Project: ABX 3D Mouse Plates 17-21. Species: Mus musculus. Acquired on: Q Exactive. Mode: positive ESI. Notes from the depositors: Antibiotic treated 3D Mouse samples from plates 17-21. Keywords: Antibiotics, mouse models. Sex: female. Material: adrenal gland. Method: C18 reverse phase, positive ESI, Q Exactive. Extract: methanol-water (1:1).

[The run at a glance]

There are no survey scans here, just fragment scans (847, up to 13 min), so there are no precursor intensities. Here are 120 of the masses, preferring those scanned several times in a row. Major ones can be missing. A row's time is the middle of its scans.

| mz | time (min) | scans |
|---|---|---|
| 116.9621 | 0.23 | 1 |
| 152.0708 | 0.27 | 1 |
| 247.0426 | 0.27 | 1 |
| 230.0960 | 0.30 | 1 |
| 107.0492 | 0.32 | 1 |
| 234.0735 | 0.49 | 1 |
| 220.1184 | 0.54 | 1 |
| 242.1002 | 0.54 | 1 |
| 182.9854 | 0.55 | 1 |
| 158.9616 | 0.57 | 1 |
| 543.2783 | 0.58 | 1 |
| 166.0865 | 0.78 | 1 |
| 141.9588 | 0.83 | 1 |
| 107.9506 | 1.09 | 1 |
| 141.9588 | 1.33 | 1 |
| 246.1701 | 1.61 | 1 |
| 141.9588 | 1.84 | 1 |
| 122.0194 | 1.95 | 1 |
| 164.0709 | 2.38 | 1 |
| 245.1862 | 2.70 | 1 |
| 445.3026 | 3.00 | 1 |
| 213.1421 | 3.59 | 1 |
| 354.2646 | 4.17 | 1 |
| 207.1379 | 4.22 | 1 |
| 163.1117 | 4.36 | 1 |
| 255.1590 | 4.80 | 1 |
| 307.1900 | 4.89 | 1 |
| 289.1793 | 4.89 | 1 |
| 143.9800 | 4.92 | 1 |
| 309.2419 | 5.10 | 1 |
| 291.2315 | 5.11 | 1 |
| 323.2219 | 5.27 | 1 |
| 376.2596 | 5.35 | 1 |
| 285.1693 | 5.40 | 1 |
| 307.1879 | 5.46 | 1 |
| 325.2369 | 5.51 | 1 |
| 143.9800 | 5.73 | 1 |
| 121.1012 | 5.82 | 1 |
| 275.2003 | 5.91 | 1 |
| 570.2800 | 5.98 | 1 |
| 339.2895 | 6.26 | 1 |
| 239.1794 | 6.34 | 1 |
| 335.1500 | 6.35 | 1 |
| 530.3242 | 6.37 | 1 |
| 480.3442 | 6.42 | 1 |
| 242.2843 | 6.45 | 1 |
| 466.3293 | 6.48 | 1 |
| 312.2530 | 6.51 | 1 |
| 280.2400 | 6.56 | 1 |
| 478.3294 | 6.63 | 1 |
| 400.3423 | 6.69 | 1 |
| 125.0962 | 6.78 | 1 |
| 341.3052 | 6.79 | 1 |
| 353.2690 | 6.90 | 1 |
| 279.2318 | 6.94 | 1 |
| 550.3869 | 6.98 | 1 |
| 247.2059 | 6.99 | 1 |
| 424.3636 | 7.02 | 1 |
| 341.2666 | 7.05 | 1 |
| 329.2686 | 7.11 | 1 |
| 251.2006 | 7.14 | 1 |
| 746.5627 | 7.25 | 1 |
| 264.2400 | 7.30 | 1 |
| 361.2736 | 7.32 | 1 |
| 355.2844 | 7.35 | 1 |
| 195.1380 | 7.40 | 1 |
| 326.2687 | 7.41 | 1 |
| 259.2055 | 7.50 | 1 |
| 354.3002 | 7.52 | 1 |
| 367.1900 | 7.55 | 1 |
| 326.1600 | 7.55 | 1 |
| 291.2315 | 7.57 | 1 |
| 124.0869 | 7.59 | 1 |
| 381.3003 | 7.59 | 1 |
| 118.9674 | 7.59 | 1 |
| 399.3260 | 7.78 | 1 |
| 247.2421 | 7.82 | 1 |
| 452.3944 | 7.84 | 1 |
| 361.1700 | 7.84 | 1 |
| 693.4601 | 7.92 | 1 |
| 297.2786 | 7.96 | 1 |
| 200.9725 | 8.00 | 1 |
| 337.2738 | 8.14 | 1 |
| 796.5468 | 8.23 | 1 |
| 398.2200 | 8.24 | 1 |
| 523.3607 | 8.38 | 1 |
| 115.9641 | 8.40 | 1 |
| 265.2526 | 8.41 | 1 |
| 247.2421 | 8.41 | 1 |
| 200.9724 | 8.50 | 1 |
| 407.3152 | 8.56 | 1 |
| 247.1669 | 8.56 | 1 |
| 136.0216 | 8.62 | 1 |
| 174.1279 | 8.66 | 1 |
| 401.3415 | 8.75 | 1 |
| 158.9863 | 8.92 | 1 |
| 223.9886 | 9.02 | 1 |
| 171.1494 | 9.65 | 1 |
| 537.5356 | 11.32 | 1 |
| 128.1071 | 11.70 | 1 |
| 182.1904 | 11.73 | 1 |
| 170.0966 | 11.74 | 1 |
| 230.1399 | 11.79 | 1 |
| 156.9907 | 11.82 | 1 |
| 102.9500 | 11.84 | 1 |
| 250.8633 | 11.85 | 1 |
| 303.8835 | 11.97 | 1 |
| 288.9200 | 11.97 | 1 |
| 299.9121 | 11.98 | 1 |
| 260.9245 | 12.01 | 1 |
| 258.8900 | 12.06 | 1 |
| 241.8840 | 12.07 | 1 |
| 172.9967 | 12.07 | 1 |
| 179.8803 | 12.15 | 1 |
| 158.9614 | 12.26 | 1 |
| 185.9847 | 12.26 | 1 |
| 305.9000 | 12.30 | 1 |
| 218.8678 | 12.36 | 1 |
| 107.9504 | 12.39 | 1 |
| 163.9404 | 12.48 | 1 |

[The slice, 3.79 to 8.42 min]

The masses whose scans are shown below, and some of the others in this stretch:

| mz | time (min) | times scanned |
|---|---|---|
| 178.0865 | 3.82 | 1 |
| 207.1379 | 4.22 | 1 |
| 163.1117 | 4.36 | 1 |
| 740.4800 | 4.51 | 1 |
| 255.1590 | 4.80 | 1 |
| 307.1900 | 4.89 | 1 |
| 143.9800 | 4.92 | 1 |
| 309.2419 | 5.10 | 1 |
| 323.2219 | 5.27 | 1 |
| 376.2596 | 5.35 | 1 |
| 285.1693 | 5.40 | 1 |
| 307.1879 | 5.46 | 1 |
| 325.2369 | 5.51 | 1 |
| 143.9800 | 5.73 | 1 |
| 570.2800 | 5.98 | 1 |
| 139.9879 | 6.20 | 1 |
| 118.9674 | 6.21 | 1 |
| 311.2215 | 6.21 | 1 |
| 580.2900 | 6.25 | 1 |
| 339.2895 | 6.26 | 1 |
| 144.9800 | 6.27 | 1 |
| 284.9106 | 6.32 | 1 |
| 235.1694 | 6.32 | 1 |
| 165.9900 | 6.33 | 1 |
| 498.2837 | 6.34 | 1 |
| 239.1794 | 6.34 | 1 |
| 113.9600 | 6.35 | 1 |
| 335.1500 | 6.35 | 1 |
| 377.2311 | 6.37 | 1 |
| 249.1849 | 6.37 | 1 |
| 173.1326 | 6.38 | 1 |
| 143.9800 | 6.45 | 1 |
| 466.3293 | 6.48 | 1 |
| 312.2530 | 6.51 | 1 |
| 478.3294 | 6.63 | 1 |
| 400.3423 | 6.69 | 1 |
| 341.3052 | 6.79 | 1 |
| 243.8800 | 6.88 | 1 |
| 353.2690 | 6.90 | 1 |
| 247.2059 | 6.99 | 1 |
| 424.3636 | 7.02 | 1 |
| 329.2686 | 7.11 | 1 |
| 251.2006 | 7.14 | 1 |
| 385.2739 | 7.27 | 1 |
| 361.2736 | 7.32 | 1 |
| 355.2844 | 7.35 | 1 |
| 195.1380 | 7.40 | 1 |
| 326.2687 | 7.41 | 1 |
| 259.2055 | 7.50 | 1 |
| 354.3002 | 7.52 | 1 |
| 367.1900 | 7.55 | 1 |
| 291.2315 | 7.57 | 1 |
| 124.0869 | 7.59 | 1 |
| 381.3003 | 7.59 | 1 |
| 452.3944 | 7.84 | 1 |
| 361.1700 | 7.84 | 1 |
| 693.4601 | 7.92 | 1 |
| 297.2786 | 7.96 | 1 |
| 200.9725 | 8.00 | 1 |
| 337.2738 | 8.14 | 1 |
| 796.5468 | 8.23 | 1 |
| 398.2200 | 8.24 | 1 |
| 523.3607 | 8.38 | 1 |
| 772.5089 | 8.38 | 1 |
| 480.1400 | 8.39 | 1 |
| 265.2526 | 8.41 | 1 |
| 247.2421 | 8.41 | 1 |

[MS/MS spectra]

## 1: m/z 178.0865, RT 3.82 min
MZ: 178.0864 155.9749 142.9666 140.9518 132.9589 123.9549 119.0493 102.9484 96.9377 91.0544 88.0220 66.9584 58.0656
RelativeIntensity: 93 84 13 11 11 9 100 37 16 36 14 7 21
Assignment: The ion is C10H12NO2+.

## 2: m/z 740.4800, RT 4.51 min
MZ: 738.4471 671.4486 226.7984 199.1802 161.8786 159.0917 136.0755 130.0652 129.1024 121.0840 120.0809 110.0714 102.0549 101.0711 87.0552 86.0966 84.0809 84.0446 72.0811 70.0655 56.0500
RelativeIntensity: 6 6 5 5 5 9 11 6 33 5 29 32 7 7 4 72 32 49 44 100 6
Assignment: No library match. No confident formula. Fragments with one fitting formula: 159.0917 C10H11N2+, 136.0755 C8H10NO+, 130.0652 C9H8N+, 129.1024 C6H13N2O+, 120.0809 C8H10N+, 110.0714 C5H8N3+, 102.0549 C4H8NO2+, 101.0711 C4H9N2O+, 86.0966 C5H12N+, 84.0809 C5H10N+, 84.0446 C4H6NO+, 72.0811 C4H10N+, 70.0655 C4H8N+, 56.0500 C3H6N+.

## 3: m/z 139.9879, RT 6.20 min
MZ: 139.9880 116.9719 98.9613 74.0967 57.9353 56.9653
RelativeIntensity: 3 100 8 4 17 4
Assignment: Likely inorganic or metal-containing ion. A better scan would help confirm this.

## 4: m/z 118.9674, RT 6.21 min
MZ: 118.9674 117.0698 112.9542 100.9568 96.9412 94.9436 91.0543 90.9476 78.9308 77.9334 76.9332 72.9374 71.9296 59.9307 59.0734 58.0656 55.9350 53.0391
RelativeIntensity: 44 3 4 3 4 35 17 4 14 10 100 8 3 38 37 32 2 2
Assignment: Likely inorganic or metal-containing ion.

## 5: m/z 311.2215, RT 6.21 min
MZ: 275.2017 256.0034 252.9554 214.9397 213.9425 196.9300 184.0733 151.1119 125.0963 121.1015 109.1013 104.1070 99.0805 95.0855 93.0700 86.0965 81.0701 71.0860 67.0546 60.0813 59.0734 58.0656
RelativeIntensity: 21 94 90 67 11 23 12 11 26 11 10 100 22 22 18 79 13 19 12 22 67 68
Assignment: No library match. No confident formula. Precursor loses 2 H2O to 275.2017. Fragments with one fitting formula: 151.1119 C10H15O+, 125.0963 C8H13O+, 121.1015 C9H13+, 109.1013 C8H13+, 104.1070 C5H14NO+, 99.0805 C6H11O+, 95.0855 C7H11+, 93.0700 C7H9+, 86.0965 C5H12N+, 81.0701 C6H9+, 71.0860 C5H11+, 67.0546 C5H7+, 60.0813 C3H10N+, 58.0656 C3H8N+.

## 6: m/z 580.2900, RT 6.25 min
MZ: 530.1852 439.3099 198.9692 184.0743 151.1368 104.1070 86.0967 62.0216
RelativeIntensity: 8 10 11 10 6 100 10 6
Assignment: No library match. No confident formula. Fragments with one fitting formula: 104.1070 C5H14NO+, 86.0967 C5H12N+.

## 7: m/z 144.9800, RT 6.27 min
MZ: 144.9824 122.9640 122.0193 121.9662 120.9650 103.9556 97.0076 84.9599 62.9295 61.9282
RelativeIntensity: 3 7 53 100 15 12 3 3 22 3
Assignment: Likely inorganic or metal-containing ion.

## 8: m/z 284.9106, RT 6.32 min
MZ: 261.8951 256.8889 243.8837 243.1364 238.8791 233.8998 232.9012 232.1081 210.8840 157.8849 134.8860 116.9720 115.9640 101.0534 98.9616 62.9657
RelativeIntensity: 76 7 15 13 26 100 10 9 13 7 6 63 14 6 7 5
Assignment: Likely inorganic or metal-containing ion.

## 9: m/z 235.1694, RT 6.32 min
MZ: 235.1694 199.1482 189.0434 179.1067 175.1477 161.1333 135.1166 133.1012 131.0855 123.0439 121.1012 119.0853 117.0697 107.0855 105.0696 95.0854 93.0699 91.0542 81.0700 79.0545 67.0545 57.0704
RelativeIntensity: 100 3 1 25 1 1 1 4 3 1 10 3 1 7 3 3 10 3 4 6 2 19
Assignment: The ion is C15H23O2+. A better scan would help confirm this.
Peak assignments:
  235.1694 = C15H23O2+ (precursor)
  199.1482 = C15H19+
  179.1067 = C11H15O2+
  175.1477 = C13H19+
  161.1333 = C12H17+
  135.1166 = C10H15+
  133.1012 = C10H13+
  131.0855 = C10H11+
  123.0439 = C7H7O2+
  121.1012 = C9H13+
  119.0853 = C9H11+
  117.0697 = C9H9+
  107.0855 = C8H11+
  105.0696 = C8H9+
  95.0854 = C7H11+
  93.0699 = C7H9+
  91.0542 = C7H7+
  81.0700 = C6H9+
  79.0545 = C6H7+
  67.0545 = C5H7+
  57.0704 = C4H9+

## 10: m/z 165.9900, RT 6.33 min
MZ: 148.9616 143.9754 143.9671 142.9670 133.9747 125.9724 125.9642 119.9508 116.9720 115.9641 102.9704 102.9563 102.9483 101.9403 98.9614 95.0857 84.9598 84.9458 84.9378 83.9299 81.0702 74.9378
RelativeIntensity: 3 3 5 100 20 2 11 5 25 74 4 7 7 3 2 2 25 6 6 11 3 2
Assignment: Likely inorganic or metal-containing ion.

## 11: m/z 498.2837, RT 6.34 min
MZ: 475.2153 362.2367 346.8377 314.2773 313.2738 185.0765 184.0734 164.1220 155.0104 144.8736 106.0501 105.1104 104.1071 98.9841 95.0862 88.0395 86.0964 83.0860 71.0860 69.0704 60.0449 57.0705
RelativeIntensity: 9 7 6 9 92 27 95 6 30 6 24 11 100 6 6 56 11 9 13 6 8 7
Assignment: Tentatively the lipid LPS 16:0 (C22H44NO9P, [M+H]+).
Peak assignments:
  313.2738 = C19H37O3+
  184.0734 = C5H15NO4P+
  155.0104 = C3H8O5P+
  106.0501 = C3H8NO3+
  104.1071 = C5H14NO+
  98.9841 = H4O4P+
  95.0862 = C7H11+
  88.0395 = C3H6NO2+
  86.0964 = C5H12N+
  83.0860 = C6H11+
  71.0860 = C5H11+
  69.0704 = C5H9+
  60.0449 = C2H6NO+
  57.0705 = C4H9+

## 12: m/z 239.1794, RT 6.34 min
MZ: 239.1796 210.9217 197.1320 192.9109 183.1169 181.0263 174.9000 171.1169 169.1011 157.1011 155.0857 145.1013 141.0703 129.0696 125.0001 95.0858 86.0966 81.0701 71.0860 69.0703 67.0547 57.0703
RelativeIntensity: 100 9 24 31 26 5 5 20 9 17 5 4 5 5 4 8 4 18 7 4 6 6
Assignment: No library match. No confident formula. Precursor loses C3H6 to 197.1320, C4H8 to 183.1169, C5H8 to 171.1169. Fragments with one fitting formula: 171.1169 C13H15+, 169.1011 C13H13+, 157.1011 C12H13+, 155.0857 C12H11+, 145.1013 C11H13+, 141.0703 C11H9+, 129.0696 C10H9+, 95.0858 C7H11+, 81.0701 C6H9+, 71.0860 C5H11+, 69.0703 C5H9+, 67.0547 C5H7+, 57.0703 C4H9+.

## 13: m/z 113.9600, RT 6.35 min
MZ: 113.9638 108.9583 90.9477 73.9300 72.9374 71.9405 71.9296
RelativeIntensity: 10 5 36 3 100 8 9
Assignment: Likely inorganic or metal-containing ion.

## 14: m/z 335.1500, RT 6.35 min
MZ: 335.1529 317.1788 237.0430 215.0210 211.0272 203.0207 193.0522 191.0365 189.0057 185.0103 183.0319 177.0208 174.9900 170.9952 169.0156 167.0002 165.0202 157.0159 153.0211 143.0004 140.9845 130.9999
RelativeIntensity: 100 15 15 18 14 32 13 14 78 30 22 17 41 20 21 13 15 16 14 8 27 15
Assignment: Reads as nickel adduct ion (NiC16H27N3O+). A better scan would help confirm this.

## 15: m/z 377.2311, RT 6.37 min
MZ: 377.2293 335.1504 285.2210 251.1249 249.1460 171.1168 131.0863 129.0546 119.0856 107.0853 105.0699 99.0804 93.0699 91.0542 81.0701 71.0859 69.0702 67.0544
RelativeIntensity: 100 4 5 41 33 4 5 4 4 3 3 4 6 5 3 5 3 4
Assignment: Tentative composition C20H34NaO5+. A better scan would help confirm this.
Peak assignments:
  377.2293 = C20H34NaO5+ (precursor)
  285.2210 = C20H29O+
  251.1249 = C12H20NaO4+
  249.1460 = C13H22NaO3+
  171.1168 = C13H15+
  131.0863 = C10H11+
  129.0546 = C6H9O3+
  119.0856 = C9H11+
  107.0853 = C8H11+
  105.0699 = C8H9+
  99.0804 = C6H11O+
  93.0699 = C7H9+
  91.0542 = C7H7+
  81.0701 = C6H9+
  71.0859 = C5H11+
  69.0702 = C5H9+
  67.0544 = C5H7+
Candidates for C20H34O5 [M+Na]+, with the chance of each:
  dinoprost, CCCCCC(O)C=CC1C(O)CC(O)C1CC=CCCCC(=O)O (13%)
  13,14-dihydro-15-keto-PGF2alpha (LMFA03010027), CCCCCC(=O)CCC1C(O)CC(O)C1CC=CCCCC(=O)O (4%)
  something else (83%)

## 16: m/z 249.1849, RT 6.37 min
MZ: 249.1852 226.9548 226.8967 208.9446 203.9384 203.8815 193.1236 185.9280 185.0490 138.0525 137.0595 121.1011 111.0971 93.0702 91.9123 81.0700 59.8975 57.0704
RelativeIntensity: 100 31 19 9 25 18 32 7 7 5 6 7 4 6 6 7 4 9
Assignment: Tentative composition C16H25O2+.

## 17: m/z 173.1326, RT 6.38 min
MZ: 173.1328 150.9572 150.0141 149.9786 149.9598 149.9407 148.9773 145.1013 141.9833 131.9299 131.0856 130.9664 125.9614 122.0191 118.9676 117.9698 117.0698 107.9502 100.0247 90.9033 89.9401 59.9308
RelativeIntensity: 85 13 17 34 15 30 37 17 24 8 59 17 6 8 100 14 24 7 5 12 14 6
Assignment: The ion is C13H17+. A better scan would help confirm this. Some main peaks are unassigned, so the spectrum may be mixed.

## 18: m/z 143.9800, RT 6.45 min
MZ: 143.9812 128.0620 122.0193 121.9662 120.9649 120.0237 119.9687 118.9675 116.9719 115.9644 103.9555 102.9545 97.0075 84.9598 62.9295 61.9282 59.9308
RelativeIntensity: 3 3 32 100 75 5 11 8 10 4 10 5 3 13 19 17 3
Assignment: Likely inorganic or metal-containing ion.

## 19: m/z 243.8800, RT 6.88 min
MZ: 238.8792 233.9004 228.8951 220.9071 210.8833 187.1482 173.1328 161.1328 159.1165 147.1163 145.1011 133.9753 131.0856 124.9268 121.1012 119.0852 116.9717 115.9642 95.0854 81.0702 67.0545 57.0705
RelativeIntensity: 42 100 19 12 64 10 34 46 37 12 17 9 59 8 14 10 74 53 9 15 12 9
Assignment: Likely inorganic or metal-containing ion.

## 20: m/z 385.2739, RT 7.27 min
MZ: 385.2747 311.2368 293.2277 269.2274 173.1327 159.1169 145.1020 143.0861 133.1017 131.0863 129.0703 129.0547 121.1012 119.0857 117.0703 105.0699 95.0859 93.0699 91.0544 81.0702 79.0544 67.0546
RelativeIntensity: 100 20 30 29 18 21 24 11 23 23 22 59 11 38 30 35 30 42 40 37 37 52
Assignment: Tentatively the lipid MG 22:6 (C25H38O4, [M+H-H2O]+).
Peak assignments:
  385.2747 = C25H37O3+ (precursor)
  311.2368 = C22H31O+
  293.2277 = C22H29+
  269.2274 = C20H29+
  173.1327 = C13H17+
  159.1169 = C12H15+
  145.1020 = C11H13+
  143.0861 = C11H11+
  133.1017 = C10H13+
  131.0863 = C10H11+
  129.0703 = C10H9+
  129.0547 = C6H9O3+
  121.1012 = C9H13+
  119.0857 = C9H11+
  117.0703 = C9H9+
  105.0699 = C8H9+
  95.0859 = C7H11+
  93.0699 = C7H9+
  91.0544 = C7H7+
  81.0702 = C6H9+
  79.0544 = C6H7+
  67.0546 = C5H7+

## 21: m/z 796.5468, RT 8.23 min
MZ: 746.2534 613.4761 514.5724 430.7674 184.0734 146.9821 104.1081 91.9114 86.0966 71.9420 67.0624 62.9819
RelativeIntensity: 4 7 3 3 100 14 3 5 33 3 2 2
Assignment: C44H79NO9P+; most likely C44H78NO9P as [M+H]+. No structure assigned. Class: Glycerophospholipids.
Peak assignments:
  613.4761 = C39H66O3P+
  184.0734 = C5H15NO4P+
  86.0966 = C5H12N+

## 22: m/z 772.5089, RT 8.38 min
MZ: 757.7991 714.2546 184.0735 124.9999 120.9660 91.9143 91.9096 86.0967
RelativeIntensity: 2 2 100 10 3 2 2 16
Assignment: Tentative composition C41H75NO10P+. Class: Glycerophospholipids.
Peak assignments:
  184.0735 = C5H15NO4P+
  124.9999 = C2H6O4P+
  86.0967 = C5H12N+

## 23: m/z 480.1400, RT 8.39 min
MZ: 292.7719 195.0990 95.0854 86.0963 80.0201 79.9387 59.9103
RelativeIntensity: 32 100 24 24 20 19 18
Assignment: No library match. No confident formula. Fragments with one fitting formula: 95.0854 C7H11+, 86.0963 C5H12N+.

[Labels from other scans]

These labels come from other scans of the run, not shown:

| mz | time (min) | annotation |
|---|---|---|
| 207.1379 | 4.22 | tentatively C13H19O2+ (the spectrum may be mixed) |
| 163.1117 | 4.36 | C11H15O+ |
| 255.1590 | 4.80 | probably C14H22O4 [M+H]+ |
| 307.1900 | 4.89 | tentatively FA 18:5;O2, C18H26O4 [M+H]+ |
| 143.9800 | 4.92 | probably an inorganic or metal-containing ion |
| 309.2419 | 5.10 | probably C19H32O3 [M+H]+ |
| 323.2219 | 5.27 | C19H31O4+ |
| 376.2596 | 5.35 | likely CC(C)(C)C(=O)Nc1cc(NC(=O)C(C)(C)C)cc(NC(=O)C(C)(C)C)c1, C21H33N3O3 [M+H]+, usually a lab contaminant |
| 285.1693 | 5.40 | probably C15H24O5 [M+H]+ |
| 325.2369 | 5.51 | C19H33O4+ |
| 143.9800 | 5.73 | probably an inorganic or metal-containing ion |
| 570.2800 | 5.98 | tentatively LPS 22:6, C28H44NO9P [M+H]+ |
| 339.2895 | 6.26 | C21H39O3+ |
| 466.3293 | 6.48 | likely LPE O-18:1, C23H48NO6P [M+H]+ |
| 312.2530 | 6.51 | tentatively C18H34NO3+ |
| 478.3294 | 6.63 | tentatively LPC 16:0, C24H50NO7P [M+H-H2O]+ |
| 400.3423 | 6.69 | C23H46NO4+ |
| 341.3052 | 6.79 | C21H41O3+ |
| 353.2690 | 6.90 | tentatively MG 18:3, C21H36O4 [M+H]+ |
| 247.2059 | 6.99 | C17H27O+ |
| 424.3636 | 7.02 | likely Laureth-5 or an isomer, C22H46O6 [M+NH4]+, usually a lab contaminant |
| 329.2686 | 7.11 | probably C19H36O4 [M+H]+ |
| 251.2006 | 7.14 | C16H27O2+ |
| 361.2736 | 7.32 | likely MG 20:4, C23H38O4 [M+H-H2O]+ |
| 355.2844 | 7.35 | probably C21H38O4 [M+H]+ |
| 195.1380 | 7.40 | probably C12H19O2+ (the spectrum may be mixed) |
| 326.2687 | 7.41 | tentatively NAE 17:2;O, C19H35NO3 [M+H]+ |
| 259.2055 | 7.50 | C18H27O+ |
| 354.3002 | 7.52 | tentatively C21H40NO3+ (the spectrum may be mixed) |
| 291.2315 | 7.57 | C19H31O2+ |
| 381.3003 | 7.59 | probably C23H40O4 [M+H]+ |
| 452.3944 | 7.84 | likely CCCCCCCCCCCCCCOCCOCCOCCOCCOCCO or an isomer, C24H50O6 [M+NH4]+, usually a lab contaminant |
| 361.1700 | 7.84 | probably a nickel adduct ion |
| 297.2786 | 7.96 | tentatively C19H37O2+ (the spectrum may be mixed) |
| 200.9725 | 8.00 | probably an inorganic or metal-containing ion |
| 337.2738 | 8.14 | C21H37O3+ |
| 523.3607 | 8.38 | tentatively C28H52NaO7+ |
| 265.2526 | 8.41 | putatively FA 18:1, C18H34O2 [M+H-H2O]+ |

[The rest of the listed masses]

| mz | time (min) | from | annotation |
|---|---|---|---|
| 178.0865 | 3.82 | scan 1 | probably C10H12NO2+ |
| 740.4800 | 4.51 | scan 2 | unassigned |
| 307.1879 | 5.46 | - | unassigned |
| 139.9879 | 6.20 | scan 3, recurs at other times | probably an inorganic or metal-containing ion (perhaps background, or a peak's tail) |
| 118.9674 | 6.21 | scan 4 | probably an inorganic or metal-containing ion |
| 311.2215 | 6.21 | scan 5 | unassigned |
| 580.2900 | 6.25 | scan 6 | unassigned |
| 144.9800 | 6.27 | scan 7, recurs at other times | probably an inorganic or metal-containing ion (perhaps background, or a peak's tail) |
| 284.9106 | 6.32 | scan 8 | probably an inorganic or metal-containing ion |
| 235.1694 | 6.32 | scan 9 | probably C15H23O2+ |
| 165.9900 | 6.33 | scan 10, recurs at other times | probably an inorganic or metal-containing ion (perhaps background, or a peak's tail) |
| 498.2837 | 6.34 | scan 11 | tentatively LPS 16:0, C22H44NO9P [M+H]+ |
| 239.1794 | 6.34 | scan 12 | unassigned |
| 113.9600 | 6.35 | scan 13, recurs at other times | probably an inorganic or metal-containing ion (perhaps background, or a peak's tail) |
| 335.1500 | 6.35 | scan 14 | probably a nickel adduct ion |
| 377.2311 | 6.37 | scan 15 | tentatively C20H34NaO5+ |
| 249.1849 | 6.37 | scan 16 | tentatively C16H25O2+ |
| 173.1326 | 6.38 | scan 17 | probably C13H17+ (the spectrum may be mixed) |
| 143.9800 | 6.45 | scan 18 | probably an inorganic or metal-containing ion |
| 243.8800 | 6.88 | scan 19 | probably an inorganic or metal-containing ion |
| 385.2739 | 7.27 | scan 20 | tentatively MG 22:6, C25H38O4 [M+H-H2O]+ |
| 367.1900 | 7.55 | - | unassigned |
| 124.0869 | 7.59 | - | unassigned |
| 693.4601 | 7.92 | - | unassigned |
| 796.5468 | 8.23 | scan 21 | probably C44H78NO9P [M+H]+ |
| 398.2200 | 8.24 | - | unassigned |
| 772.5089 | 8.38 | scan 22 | tentatively C41H75NO10P+ |
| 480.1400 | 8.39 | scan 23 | unassigned |
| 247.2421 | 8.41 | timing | probably [M+H-2H2O]+ of the molecule that gives 265.2526 (putatively FA 18:1) |

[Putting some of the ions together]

- At 8.41 min, 2 masses probably come from one molecule, putatively FA 18:1 (C18H34O2): 265.2526 [M+H-H2O]+ and 247.2421 [M+H-2H2O]+.